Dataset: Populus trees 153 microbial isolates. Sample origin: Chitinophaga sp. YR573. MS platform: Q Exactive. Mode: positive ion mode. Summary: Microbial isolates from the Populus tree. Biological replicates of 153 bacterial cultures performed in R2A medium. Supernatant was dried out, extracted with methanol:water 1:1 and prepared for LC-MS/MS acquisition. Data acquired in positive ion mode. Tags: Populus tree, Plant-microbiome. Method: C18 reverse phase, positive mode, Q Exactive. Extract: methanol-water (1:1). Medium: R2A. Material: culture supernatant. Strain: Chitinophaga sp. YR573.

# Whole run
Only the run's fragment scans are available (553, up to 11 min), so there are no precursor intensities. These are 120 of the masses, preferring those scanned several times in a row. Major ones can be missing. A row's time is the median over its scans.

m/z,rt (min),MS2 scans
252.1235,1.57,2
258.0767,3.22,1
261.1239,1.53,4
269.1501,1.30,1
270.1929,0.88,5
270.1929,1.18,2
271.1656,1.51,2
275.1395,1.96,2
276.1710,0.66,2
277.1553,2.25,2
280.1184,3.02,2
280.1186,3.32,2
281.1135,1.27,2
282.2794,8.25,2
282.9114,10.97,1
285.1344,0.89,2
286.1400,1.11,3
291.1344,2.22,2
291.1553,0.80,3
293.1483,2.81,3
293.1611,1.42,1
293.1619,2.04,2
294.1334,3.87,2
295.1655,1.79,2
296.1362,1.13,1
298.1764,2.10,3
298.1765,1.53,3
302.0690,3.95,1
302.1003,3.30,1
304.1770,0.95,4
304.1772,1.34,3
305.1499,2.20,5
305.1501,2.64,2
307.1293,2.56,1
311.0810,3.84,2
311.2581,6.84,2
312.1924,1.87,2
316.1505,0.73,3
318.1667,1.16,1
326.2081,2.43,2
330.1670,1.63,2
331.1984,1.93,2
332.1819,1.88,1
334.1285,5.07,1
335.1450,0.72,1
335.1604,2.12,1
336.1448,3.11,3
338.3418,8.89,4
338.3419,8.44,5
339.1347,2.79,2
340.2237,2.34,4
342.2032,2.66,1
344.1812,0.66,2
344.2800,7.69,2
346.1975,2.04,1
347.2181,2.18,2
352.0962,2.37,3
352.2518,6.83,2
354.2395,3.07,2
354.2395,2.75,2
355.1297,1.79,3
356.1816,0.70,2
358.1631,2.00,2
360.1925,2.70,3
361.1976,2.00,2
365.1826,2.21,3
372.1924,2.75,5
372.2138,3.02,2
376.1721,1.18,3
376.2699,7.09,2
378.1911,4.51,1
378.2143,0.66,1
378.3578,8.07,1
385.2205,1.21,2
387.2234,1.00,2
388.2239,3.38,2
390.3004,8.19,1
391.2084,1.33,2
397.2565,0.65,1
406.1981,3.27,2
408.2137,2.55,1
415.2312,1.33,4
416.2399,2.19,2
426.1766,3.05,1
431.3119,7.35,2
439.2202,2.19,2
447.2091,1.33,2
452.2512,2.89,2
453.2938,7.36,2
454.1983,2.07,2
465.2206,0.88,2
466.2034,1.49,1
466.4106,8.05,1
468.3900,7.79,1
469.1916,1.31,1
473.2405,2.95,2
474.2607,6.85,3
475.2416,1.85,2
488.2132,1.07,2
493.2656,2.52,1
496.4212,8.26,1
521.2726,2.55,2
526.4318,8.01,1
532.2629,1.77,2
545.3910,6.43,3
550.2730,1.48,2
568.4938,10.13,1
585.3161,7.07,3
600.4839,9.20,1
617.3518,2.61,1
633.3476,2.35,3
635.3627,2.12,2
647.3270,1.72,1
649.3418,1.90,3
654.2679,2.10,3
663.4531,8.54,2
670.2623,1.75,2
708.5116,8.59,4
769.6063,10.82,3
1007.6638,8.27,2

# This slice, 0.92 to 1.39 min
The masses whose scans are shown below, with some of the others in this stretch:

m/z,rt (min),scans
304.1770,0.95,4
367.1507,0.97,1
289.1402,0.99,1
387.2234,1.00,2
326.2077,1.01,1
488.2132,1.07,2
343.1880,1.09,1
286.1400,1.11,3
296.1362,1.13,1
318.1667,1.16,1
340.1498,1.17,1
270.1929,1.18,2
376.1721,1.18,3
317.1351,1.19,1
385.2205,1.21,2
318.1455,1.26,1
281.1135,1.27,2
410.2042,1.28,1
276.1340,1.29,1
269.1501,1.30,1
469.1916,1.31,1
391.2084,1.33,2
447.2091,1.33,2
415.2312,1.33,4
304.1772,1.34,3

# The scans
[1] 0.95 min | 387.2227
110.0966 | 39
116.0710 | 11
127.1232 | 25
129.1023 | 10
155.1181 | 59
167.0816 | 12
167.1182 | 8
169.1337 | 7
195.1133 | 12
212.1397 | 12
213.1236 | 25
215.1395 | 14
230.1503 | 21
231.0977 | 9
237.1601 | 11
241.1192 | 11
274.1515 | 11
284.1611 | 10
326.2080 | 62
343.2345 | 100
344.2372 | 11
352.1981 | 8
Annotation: Best ion formula, uncertain: C17H31N4O6+. This scan alone may not settle the call. (p = 0.71).
Peak assignments:
m/z 110.0966 C7H12N+
m/z 116.0710 C5H10NO2+
m/z 127.1232 C7H15N2+
m/z 129.1023 C6H13N2O+
m/z 155.1181 C8H15N2O+
m/z 167.0816 C8H11N2O2+
m/z 167.1182 C9H15N2O+
m/z 169.1337 C9H17N2O+
m/z 195.1133 C10H15N2O2+ loss of C7H16N2O4
m/z 212.1397 C10H18N3O2+ loss of C7H13NO4
m/z 213.1236 C10H17N2O3+ loss of C7H14N2O3
m/z 215.1395 C10H19N2O3+ loss of C7H12N2O3
m/z 230.1503 C10H20N3O3+ loss of C7H11NO3
m/z 231.0977 C9H15N2O5+ loss of C8H16N2O
m/z 237.1601 C13H21N2O2+ loss of C4H10N2O4
m/z 241.1192 C11H17N2O4+ loss of C6H14N2O2
m/z 284.1611 C13H22N3O4+ loss of C4H9NO2
m/z 326.2080 C16H28N3O4+ loss of CH3NO2
m/z 343.2345 C16H31N4O4+ loss of CO2

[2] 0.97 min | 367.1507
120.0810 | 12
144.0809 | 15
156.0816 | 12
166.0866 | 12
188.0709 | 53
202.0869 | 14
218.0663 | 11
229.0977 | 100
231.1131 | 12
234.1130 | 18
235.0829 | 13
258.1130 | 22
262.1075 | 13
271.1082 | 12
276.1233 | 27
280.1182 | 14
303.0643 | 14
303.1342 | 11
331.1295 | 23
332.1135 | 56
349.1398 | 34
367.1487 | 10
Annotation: [M+H]+ of C17H22N2O7; probably 1-beta-D-Glucopyranosyl-L-tryptophan, NC(Cc1cn(C2OC(CO)C(O)C(O)C2O)c2ccccc12)C(=O)O or a near isomer. (p = 0.82).
Peak assignments:
m/z 144.0809 C10H10N+
m/z 156.0816 C11H10N+
m/z 166.0866 C9H12NO2+
m/z 188.0709 C11H10NO2+ loss of C6H13NO5
m/z 202.0869 C12H12NO2+ loss of C5H11NO5
m/z 218.0663 C8H12NO6+ loss of C9H11NO
m/z 229.0977 C13H13N2O2+ loss of C4H10O5
m/z 231.1131 C13H15N2O2+ loss of C4H8O5
m/z 234.1130 C13H16NO3+ loss of C4H7NO4
m/z 258.1130 C15H16NO3+ loss of C2H7NO4
m/z 262.1075 C14H16NO4+ loss of C3H7NO3
m/z 271.1082 C15H15N2O3+
m/z 276.1233 C15H18NO4+ loss of C2H5NO3
m/z 280.1182 C14H18NO5+ loss of C3H5NO2
m/z 303.1342 C16H19N2O4+ loss of CH2O2 + H2O
m/z 331.1295 C17H19N2O5+ loss of 2 H2O
m/z 332.1135 C17H18NO6+ loss of H2O + NH3
m/z 349.1398 C17H21N2O6+ loss of H2O
m/z 367.1487 C17H23N2O7+ (precursor)

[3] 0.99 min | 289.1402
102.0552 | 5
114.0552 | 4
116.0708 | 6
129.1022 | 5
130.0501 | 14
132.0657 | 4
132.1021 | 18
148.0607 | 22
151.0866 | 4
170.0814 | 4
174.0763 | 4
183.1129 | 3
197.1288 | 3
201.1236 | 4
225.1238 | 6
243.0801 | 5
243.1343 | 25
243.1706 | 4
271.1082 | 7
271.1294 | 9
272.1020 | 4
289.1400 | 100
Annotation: C12H21N2O6+; most likely C12H20N2O6 as [M+H]+. No structure assigned. (p = 0.95). Class: Carboxylic acids and derivatives.
Peak assignments:
m/z 102.0552 C4H8NO2+ loss of C8H13NO4
m/z 114.0552 C5H8NO2+ loss of C7H13NO4
m/z 116.0708 C5H10NO2+ loss of C7H11NO4
m/z 129.1022 C6H13N2O+ loss of C6H8O5
m/z 130.0501 C5H8NO3+ loss of C7H13NO3
m/z 132.0657 C5H10NO3+ loss of C7H11NO3
m/z 132.1021 C6H14NO2+ loss of C6H7NO4
m/z 148.0607 C5H10NO4+ loss of C7H11NO2
m/z 151.0866 C8H11N2O+ loss of C4H10O5
m/z 170.0814 C8H12NO3+ loss of C4H9NO3
m/z 174.0763 C7H12NO4+ loss of C5H9NO2
m/z 183.1129 C9H15N2O2+ loss of C3H6O4
m/z 197.1288 C10H17N2O2+ loss of C2H4O4
m/z 201.1236 C9H17N2O3+ loss of C3H4O3
m/z 225.1238 C11H17N2O3+ loss of CH2O2 + H2O
m/z 243.1343 C11H19N2O4+ loss of CH2O2
m/z 271.1294 C12H19N2O5+ loss of H2O
m/z 289.1400 C12H21N2O6+ (precursor)

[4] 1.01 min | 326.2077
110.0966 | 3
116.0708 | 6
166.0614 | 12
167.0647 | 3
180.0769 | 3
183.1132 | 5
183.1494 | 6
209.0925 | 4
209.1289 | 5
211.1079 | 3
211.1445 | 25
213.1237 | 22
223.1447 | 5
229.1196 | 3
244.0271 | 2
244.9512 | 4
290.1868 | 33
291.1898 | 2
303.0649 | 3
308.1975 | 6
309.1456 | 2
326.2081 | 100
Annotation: Best ion formula, uncertain: C16H28N3O4+. (p = 0.84).
Peak assignments:
m/z 110.0966 C7H12N+
m/z 116.0708 C5H10NO2+
m/z 166.0614 C7H8N3O2+ loss of C9H20O2
m/z 180.0769 C8H10N3O2+ loss of C8H18O2
m/z 183.1132 C9H15N2O2+ loss of C7H13NO2
m/z 183.1494 C10H19N2O+ loss of C6H9NO3
m/z 209.0925 C10H13N2O3+ loss of C6H15NO
m/z 209.1289 C11H17N2O2+ loss of C5H11NO2
m/z 211.1079 C10H15N2O3+ loss of C6H13NO
m/z 211.1445 C11H19N2O2+ loss of C5H9NO2
m/z 213.1237 C10H17N2O3+ loss of C6H11NO
m/z 223.1447 C12H19N2O2+ loss of C4H9NO2
m/z 229.1196 C10H17N2O4+ loss of C6H11N
m/z 290.1868 C16H24N3O2+ loss of 2 H2O
m/z 308.1975 C16H26N3O3+ loss of H2O
m/z 326.2081 C16H28N3O4+ (precursor)

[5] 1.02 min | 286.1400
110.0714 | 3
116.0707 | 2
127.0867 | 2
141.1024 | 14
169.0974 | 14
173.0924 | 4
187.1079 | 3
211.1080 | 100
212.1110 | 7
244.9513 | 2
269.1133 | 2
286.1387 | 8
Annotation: C12H20N3O5+; most likely C12H19N3O5 as [M+H]+. No structure assigned. (p = 0.76).
Peak assignments:
m/z 141.1024 C7H13N2O+ loss of C5H7NO4
m/z 169.0974 C8H13N2O2+ loss of C4H7NO3
m/z 211.1080 C10H15N2O3+ loss of C2H5NO2
m/z 286.1387 C12H20N3O5+ (precursor)

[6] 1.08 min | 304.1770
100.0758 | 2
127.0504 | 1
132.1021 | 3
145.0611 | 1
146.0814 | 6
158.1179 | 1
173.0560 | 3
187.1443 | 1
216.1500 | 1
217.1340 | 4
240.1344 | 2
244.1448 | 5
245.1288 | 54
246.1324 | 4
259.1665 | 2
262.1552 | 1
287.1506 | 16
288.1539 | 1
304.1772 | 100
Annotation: Tentatively N=C(N)NCCCC1NC(=O)C(Cc2ccccc2)NC1=O or a related isomer (C15H21N5O2, [M+H]+). (p = 0.66). Class: Carboxylic acids and derivatives.
Peak assignments:
m/z 132.1021 C6H14NO2+ loss of C9H8N4
m/z 217.1340 C13H17N2O+ loss of C2H5N3O
m/z 244.1448 C14H18N3O+ loss of CH4N2O
m/z 245.1288 C14H17N2O2+ loss of CH5N3
m/z 287.1506 C15H19N4O2+ loss of NH3
m/z 304.1772 C15H22N5O2+ (precursor)

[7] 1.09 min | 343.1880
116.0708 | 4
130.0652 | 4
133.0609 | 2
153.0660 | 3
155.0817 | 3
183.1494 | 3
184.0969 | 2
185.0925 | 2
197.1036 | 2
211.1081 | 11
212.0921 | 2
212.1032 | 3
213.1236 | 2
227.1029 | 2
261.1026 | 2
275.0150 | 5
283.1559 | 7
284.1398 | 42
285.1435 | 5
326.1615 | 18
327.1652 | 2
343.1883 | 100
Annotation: C17H23N6O2+; most likely C17H22N6O2 as [M+H]+. No structure assigned. (p = 0.96).
Peak assignments:
m/z 116.0708 C5H10NO2+
m/z 130.0652 C9H8N+
m/z 153.0660 C7H9N2O2+ loss of C10H14N4
m/z 155.0817 C7H11N2O2+ loss of C10H12N4
m/z 183.1494 C10H19N2O+ loss of C7H4N4O
m/z 197.1036 C8H13N4O2+ loss of C9H10N2
m/z 283.1559 C16H19N4O+ loss of CH4N2O
m/z 284.1398 C16H18N3O2+ loss of CH5N3
m/z 326.1615 C17H20N5O2+ loss of NH3
m/z 343.1883 C17H23N6O2+ (precursor)

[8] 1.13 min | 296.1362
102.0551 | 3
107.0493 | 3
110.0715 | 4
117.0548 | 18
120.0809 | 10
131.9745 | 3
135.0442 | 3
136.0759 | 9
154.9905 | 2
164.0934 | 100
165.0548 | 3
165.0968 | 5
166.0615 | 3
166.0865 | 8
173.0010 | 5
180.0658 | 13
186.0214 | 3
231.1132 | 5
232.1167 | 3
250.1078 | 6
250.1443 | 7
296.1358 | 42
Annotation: C12H18N5O4+; most likely C12H17N5O4 as [M+H]+. No structure assigned. This scan alone may not settle the call. (p = 0.73).
Peak assignments:
m/z 117.0548 C5H9O3+ loss of C7H9N5O
m/z 136.0759 C8H10NO+ loss of C4H8N4O3
m/z 164.0934 C7H10N5+ loss of C5H8O4
m/z 166.0865 C9H12NO2+ loss of C3H6N4O2
m/z 180.0658 C9H10NO3+ loss of C3H8N4O
m/z 296.1358 C12H18N5O4+ (precursor)
Candidates for C12H17N5O4 [M+H]+, with the chance of each:
N6,N6-Dimethyladenosine, CN(C)c1ncnc2c1ncn2C1OC(CO)C(O)C1O (0.09)
n6-ethyladenosine, CCNc1ncnc2c1ncn2C1OC(CO)C(O)C1O (0.03)
none of these (0.88)

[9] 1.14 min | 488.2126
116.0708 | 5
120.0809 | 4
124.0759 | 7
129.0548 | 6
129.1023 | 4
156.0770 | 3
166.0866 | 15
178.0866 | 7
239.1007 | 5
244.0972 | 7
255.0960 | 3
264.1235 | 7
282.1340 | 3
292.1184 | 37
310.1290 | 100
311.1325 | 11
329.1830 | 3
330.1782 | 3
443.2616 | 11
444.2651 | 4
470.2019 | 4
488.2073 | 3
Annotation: Low-mass fragments fit 129.0548 C6H9O3+, 124.0759 C7H10NO+, 116.0708 C5H10NO2+.

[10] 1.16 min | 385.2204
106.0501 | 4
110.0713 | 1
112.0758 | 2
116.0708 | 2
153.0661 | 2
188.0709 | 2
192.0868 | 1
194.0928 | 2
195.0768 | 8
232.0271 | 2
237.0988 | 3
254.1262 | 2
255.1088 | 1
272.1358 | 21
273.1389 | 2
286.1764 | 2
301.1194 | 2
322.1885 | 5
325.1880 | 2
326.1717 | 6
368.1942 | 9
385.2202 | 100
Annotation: Losses from the precursor: NH3 to 368.1942. Low-mass fragments fit 153.0661 C7H9N2O2+, 116.0708 C5H10NO2+, 112.0758 C6H10NO+, 110.0713 C5H8N3+, 106.0501 C3H8NO3+.

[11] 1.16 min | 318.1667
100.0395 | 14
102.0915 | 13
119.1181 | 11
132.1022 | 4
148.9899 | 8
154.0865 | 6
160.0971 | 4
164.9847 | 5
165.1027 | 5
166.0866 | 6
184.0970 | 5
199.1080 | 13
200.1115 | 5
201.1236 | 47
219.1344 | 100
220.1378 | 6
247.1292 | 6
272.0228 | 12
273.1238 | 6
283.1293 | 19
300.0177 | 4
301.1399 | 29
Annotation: C13H24N3O6+; most likely C13H23N3O6 as [M+H]+. No structure assigned. (p = 0.86).
Peak assignments:
m/z 100.0395 C4H6NO2+
m/z 102.0915 C5H12NO+
m/z 119.1181 C5H15N2O+ loss of C8H9NO5
m/z 154.0865 C8H12NO2+ loss of C5H12N2O4
m/z 165.1027 C9H13N2O+ loss of C4H11NO5
m/z 166.0866 C9H12NO2+ loss of C4H12N2O4
m/z 184.0970 C9H14NO3+ loss of C4H10N2O3
m/z 199.1080 C9H15N2O3+ loss of C4H9NO3
m/z 201.1236 C9H17N2O3+ loss of C4H7NO3
m/z 219.1344 C9H19N2O4+ loss of C4H5NO2
m/z 247.1292 C10H19N2O5+ loss of C3H5NO
m/z 283.1293 C13H19N2O5+ loss of H2O + NH3
m/z 301.1399 C13H21N2O6+ loss of NH3

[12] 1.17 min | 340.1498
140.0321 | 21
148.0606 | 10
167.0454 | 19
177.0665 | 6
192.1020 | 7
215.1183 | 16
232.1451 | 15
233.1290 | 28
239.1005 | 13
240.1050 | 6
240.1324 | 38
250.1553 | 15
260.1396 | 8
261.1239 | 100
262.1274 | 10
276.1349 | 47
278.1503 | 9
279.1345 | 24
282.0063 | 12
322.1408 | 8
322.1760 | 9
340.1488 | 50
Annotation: Comes out with scan 11, and together they fit one molecule, C13H23N3O6, as [M+H]+ there and [M+Na]+ here. Without that clue: Best ion formula, uncertain: C15H22N3O6+. (p = 0.60).
Peak assignments:
m/z 148.0606 C5H10NO4+ loss of C10H12N2O2
m/z 167.0454 C7H7N2O3+ loss of C8H15NO3
m/z 177.0665 C9H9N2O2+ loss of C6H13NO4
m/z 192.1020 C11H14NO2+ loss of C4H8N2O4
m/z 215.1183 C13H15N2O+ loss of C2H7NO5
m/z 232.1451 C13H18N3O+ loss of C2H4O5
m/z 233.1290 C13H17N2O2+ loss of C2H5NO4
m/z 250.1553 C13H20N3O2+ loss of C2H2O4
m/z 260.1396 C14H18N3O2+ loss of CH4O4
m/z 261.1239 C14H17N2O3+ loss of CH5NO3
m/z 276.1349 C14H18N3O3+ loss of CH2O2 + H2O
m/z 278.1503 C14H20N3O3+ loss of CH2O3
m/z 279.1345 C14H19N2O4+ loss of CH3NO2
m/z 322.1408 C15H20N3O5+ loss of H2O
m/z 340.1488 C15H22N3O6+ (precursor)

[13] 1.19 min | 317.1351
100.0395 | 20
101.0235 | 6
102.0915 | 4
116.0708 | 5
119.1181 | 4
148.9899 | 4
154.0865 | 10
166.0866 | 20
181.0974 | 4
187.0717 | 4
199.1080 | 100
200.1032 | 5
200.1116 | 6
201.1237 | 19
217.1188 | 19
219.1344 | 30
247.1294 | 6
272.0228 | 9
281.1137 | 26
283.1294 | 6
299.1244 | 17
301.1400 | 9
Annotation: Best ion formula, uncertain: C13H21N2O7+. (p = 0.82).
Peak assignments:
m/z 100.0395 C4H6NO2+
m/z 101.0235 C4H5O3+
m/z 116.0708 C5H10NO2+
m/z 154.0865 C8H12NO2+ loss of C5H9NO5
m/z 166.0866 C9H12NO2+ loss of C4H9NO5
m/z 187.0717 C7H11N2O4+ loss of C6H10O3
m/z 199.1080 C9H15N2O3+ loss of C4H6O4
m/z 201.1237 C9H17N2O3+ loss of C4H4O4
m/z 217.1188 C9H17N2O4+ loss of C4H4O3
m/z 219.1344 C9H19N2O4+ loss of C4H2O3
m/z 247.1294 C10H19N2O5+ loss of C3H2O2
m/z 281.1137 C13H17N2O5+ loss of 2 H2O
m/z 299.1244 C13H19N2O6+ loss of H2O

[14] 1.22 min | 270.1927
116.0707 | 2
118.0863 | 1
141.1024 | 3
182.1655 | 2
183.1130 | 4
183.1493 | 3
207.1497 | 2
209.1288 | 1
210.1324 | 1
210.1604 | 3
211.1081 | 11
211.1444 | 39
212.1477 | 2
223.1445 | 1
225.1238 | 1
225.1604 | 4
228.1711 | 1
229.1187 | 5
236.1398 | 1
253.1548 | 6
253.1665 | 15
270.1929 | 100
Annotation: C12H24N5O2+; most likely C12H23N5O2 as [M+H]+. No structure assigned. (p = 0.81). Class: Carboxylic acids and derivatives.
Peak assignments:
m/z 116.0707 C5H10NO2+ loss of C7H14N4
m/z 141.1024 C7H13N2O+ loss of C5H11N3O
m/z 182.1655 C10H20N3+ loss of C2H4N2O2
m/z 183.1130 C9H15N2O2+ loss of C3H9N3
m/z 183.1493 C10H19N2O+ loss of C2H5N3O
m/z 210.1604 C11H20N3O+ loss of CH4N2O
m/z 211.1444 C11H19N2O2+ loss of CH5N3
m/z 253.1665 C12H21N4O2+ loss of NH3
m/z 270.1929 C12H24N5O2+ (precursor)
Candidates for C12H23N5O2 [M+H]+, with the chance of each:
cyclo(L-Leu-Arg), CC(C)CC1NC(=O)C(CCCNC(=N)N)NC1=O (0.10)
none of these (0.90)

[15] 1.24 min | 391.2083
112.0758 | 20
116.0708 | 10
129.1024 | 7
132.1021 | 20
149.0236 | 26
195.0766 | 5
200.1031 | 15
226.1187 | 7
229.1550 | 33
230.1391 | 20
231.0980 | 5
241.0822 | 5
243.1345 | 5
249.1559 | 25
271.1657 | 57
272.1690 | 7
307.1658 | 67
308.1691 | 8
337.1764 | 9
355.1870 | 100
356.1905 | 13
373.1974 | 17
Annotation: Best ion formula, uncertain: C17H31N2O8+. (p = 0.76).
Peak assignments:
m/z 112.0758 C6H10NO+
m/z 116.0708 C5H10NO2+
m/z 129.1024 C6H13N2O+
m/z 132.1021 C6H14NO2+
m/z 149.0236 C8H5O3+
m/z 195.0766 C9H11N2O3+
m/z 229.1550 C11H21N2O3+ loss of C6H10O5
m/z 230.1391 C11H20NO4+ loss of C6H11NO4
m/z 231.0980 C9H15N2O5+ loss of C8H16O3
m/z 243.1345 C11H19N2O4+ loss of C6H12O4
m/z 271.1657 C13H23N2O4+ loss of C4H8O4
m/z 307.1658 C16H23N2O4+
m/z 337.1764 C17H25N2O5+ loss of 3 H2O
m/z 355.1870 C17H27N2O6+ loss of 2 H2O
m/z 373.1974 C17H29N2O7+ loss of H2O

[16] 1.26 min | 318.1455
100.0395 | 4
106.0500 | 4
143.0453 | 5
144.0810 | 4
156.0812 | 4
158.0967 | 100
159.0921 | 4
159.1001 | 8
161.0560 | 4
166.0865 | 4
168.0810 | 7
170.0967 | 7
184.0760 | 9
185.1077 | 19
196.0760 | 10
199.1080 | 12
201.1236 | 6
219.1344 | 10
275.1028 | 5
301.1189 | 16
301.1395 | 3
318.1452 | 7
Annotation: C16H20N3O4+; most likely C16H19N3O4 as [M+H]+. No structure assigned. (p = 0.98). Class: Harmala alkaloids.
Peak assignments:
m/z 100.0395 C4H6NO2+
m/z 143.0453 C5H7N2O3+ loss of C11H13NO
m/z 144.0810 C10H10N+ loss of C6H10N2O4
m/z 158.0967 C11H12N+ loss of C5H8N2O4
m/z 159.0921 C10H11N2+ loss of C6H9NO4
m/z 161.0560 C5H9N2O4+ loss of C11H11N
m/z 168.0810 C12H10N+ loss of C4H10N2O4
m/z 170.0967 C12H12N+ loss of C4H8N2O4
m/z 184.0760 C12H10NO+ loss of C4H10N2O3
m/z 185.1077 C12H13N2+ loss of C4H7NO4
m/z 196.0760 C13H10NO+ loss of C3H10N2O3
m/z 199.1080 C9H15N2O3+ loss of C7H5NO
m/z 275.1028 C14H15N2O4+ loss of C2H5N
m/z 301.1189 C16H17N2O4+ loss of NH3
m/z 318.1452 C16H20N3O4+ (precursor)
Candidates for C16H19N3O4 [M+H]+, with the chance of each:
CC1NC(C(=O)NC(CO)C(=O)O)Cc2c1[nH]c1ccccc21 (in silico) (0.14)
none of these (0.86)

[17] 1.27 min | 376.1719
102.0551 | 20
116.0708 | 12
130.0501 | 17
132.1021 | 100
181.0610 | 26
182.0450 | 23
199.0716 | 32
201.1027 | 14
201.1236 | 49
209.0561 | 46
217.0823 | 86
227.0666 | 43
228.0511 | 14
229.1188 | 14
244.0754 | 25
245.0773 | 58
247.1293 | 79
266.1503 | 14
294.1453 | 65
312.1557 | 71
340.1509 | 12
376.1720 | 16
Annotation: Tentatively Asp-Glu-Ile, CCC(C)C(NC(=O)C(CCC(=O)O)NC(=O)C(N)CC(=O)O)C(=O)O or a related isomer (C15H25N3O8, [M+H]+). (p = 0.50).
Peak assignments:
m/z 102.0551 C4H8NO2+
m/z 116.0708 C5H10NO2+
m/z 130.0501 C5H8NO3+
m/z 132.1021 C6H14NO2+
m/z 181.0610 C8H9N2O3+ loss of C7H17NO5
m/z 182.0450 C8H8NO4+ loss of C7H18N2O4
m/z 199.0716 C8H11N2O4+ loss of C7H15NO4
m/z 201.1027 C12H13N2O+
m/z 201.1236 C9H17N2O3+ loss of C6H9NO5
m/z 217.0823 C8H13N2O5+ loss of C7H13NO3
m/z 227.0666 C9H11N2O5+ loss of C6H15NO3
m/z 228.0511 C9H10NO6+ loss of C6H16N2O2
m/z 229.1188 C10H17N2O4+ loss of C5H9NO4
m/z 245.0773 C9H13N2O6+ loss of C6H13NO2
m/z 247.1293 C10H19N2O5+ loss of C5H7NO3
m/z 266.1503 C13H20N3O3+ loss of C2H6O5
m/z 294.1453 C14H20N3O4+
m/z 312.1557 C14H22N3O5+ loss of CH2O2 + H2O
m/z 340.1509 C15H22N3O6+ loss of 2 H2O
m/z 376.1720 C15H26N3O8+ (precursor)

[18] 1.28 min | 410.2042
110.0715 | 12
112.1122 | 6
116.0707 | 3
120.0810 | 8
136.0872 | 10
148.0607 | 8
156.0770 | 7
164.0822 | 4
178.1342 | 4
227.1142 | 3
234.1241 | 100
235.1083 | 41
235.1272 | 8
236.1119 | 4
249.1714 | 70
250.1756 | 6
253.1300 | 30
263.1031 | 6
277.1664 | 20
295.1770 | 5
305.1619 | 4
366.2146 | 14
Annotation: Losses from the precursor: CO2 to 366.2146. Low-mass fragments fit 156.0770 C6H10N3O2+, 148.0607 C5H10NO4+, 136.0872 C7H10N3+, 112.1122 C7H14N+, 110.0715 C5H8N3+. Ranked ion formulas (unconfirmed): C18H28N5O6+, score 0.08.

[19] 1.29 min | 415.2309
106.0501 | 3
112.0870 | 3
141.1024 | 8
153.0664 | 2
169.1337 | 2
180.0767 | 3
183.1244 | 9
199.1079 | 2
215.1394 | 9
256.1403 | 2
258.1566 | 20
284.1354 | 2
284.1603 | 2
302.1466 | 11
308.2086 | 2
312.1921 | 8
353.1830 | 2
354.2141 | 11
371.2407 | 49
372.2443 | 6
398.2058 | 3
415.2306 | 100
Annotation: Losses from the precursor: CO2 to 371.2407. Ranked ion formulas (unconfirmed): C17H31N6O6+, score 0.51. Top candidate: [M+H]+ of C17H30N6O6. If C17H31N6O6+: fragments: 371.2407 C16H31N6O4+, 354.2141 C16H28N5O4+, 312.1921 C15H26N3O4+, 302.1466 C11H20N5O5+, 284.1603 C13H22N3O4+, 258.1566 C10H20N5O3+, 256.1403 C10H18N5O3+, 215.1394 C10H19N2O3+, 199.1079 C9H15N2O3+, 183.1244 C8H15N4O+, 180.0767 C8H10N3O2+, 153.0664 C7H9N2O2+, 141.1024 C7H13N2O+, 112.0870 C5H10N3+, 106.0501 C3H8NO3+.

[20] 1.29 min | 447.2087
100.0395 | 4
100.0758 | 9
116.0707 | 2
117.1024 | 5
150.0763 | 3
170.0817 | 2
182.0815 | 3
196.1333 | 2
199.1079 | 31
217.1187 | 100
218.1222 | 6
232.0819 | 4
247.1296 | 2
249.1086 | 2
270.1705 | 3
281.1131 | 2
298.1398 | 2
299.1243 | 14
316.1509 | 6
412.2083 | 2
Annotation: Best ion formula, uncertain: C18H31N4O9+. (p = 0.72).
Peak assignments:
m/z 100.0395 C4H6NO2+
m/z 100.0758 C5H10NO+
m/z 117.1024 C5H13N2O+
m/z 199.1079 C9H15N2O3+
m/z 217.1187 C9H17N2O4+
m/z 299.1243 C13H19N2O6+ loss of C5H12N2O3
m/z 316.1509 C13H22N3O6+ loss of C5H9NO3

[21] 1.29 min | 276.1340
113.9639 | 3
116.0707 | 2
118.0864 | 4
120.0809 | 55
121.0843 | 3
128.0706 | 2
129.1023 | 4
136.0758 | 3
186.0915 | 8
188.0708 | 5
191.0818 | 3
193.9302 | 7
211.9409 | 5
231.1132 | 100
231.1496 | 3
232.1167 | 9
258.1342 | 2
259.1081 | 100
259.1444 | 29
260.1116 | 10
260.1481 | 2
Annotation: The ion is C14H18N3O3+. (p = 1.00). Class: Carboxylic acids and derivatives.
Peak assignments:
m/z 186.0915 C12H12NO+ loss of C2H6N2O2
m/z 188.0708 C11H10NO2+ loss of C3H8N2O
m/z 231.1132 C13H15N2O2+ loss of CH3NO
m/z 259.1081 C14H15N2O3+ loss of NH3

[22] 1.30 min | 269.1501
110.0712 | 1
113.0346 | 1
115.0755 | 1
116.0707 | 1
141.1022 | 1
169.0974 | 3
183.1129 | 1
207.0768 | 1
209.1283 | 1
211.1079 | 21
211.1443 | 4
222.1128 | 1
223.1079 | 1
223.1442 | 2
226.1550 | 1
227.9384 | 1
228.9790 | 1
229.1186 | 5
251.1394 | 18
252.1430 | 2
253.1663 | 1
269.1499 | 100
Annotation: The ion is C13H21N2O4+. (p = 0.99).
Peak assignments:
m/z 116.0707 C5H10NO2+ loss of C8H11NO2
m/z 141.1022 C7H13N2O+ loss of C6H8O3
m/z 169.0974 C8H13N2O2+ loss of C5H8O2
m/z 183.1129 C9H15N2O2+ loss of C4H6O2
m/z 209.1283 C11H17N2O2+ loss of C2H4O2
m/z 211.1079 C10H15N2O3+ loss of C3H6O
m/z 211.1443 C11H19N2O2+ loss of C2H2O2
m/z 223.1079 C11H15N2O3+ loss of C2H6O
m/z 223.1442 C12H19N2O2+ loss of CH2O2
m/z 229.1186 C10H17N2O4+ loss of C3H4
m/z 251.1394 C13H19N2O3+ loss of H2O
m/z 269.1499 C13H21N2O4+ (precursor)

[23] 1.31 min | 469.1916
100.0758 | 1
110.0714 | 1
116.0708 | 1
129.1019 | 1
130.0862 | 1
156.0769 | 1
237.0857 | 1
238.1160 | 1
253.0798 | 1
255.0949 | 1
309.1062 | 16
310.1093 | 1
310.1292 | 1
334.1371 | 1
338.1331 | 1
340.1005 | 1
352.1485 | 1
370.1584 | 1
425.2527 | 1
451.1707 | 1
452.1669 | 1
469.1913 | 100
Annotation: Best ion formula, uncertain: C18H30N4NaO9+. Another ion of the same compound would help confirm this. (p = 0.70).
Peak assignments:
m/z 110.0714 C5H8N3+
m/z 116.0708 C5H10NO2+
m/z 130.0862 C6H12NO2+
m/z 156.0769 C6H10N3O2+
m/z 237.0857 C9H14N2NaO4+
m/z 238.1160 C9H17N3NaO3+
m/z 253.0798 C9H14N2NaO5+
m/z 309.1062 C12H18N2NaO6+ loss of C6H12N2O3
m/z 310.1292 C15H20NO6+ loss of C3H10N3NaO3
m/z 334.1371 C14H21N3NaO5+ loss of C4H9NO4
m/z 338.1331 C13H21N3NaO6+ loss of C5H9NO3
m/z 340.1005 C13H19NNaO8+ loss of C5H11N3O
m/z 352.1485 C14H23N3NaO6+ loss of C4H7NO3
m/z 370.1584 C14H25N3NaO7+ loss of C4H5NO2
m/z 469.1913 C18H30N4NaO9+ (precursor)

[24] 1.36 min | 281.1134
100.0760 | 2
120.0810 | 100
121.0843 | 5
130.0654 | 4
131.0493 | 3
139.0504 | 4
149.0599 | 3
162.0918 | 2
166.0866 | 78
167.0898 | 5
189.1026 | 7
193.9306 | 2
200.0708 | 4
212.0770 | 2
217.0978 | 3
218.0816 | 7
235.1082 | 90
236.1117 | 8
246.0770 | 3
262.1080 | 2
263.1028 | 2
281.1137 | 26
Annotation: C13H16N2O5, [M+H]+: Asp-Phe or an isomer (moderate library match). NC(CC(=O)O)C(O)=NC(Cc1ccccc1)C(=O)O. Compound class: Organic acids and derivatives / Carboxylic acids and derivatives.
Peak assignments:
m/z 130.0654 C9H8N+ loss of C4H9NO5
m/z 131.0493 C9H7O+ loss of C4H10N2O4
m/z 149.0599 C9H9O2+ loss of C4H8N2O3
m/z 166.0866 C9H12NO2+ loss of C4H5NO3
m/z 200.0708 C12H10NO2+
m/z 217.0978 C12H13N2O2+ loss of CH2O2 + H2O
m/z 235.1082 C12H15N2O3+ loss of CH2O2
m/z 246.0770 C13H12NO4+ loss of H2O + NH3
m/z 281.1137 C13H17N2O5+ (precursor)

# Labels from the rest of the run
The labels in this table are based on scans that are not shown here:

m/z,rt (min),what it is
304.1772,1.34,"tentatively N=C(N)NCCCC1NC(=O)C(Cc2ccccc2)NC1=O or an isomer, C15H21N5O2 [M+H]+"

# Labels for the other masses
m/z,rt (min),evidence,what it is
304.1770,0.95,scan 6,"tentatively N=C(N)NCCCC1NC(=O)C(Cc2ccccc2)NC1=O or an isomer, C15H21N5O2 [M+H]+"
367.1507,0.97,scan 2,"likely 1-beta-D-Glucopyranosyl-L-tryptophan or an isomer, C17H22N2O7 [M+H]+"
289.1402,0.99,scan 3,probably C12H20N2O6 [M+H]+
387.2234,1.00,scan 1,tentatively C17H31N4O6+
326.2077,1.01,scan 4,tentatively C16H28N3O4+
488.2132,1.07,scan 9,no label
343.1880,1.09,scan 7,probably C17H22N6O2 [M+H]+
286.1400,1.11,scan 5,probably C12H19N3O5 [M+H]+
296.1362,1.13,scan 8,probably C12H17N5O4 [M+H]+
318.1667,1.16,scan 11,probably C13H23N3O6 [M+H]+
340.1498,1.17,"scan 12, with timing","tentatively C15H22N3O6+, though it may just be [M+Na]+ of the molecule that gives 318.1667 (C13H23N3O6)"
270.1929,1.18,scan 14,probably C12H23N5O2 [M+H]+
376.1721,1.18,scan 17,"tentatively Asp-Glu-Ile or an isomer, C15H25N3O8 [M+H]+"
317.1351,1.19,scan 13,tentatively C13H21N2O7+
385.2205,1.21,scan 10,no label
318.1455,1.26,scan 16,probably C16H19N3O4 [M+H]+
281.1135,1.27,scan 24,"tentatively Asp-Phe or an isomer, C13H16N2O5 [M+H]+"
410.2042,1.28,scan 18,no label
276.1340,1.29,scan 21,C14H18N3O3+
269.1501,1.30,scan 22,C13H21N2O4+
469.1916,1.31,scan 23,tentatively C18H30N4NaO9+
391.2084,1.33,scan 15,tentatively C17H31N2O8+
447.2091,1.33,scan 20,tentatively C18H31N4O9+
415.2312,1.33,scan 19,no label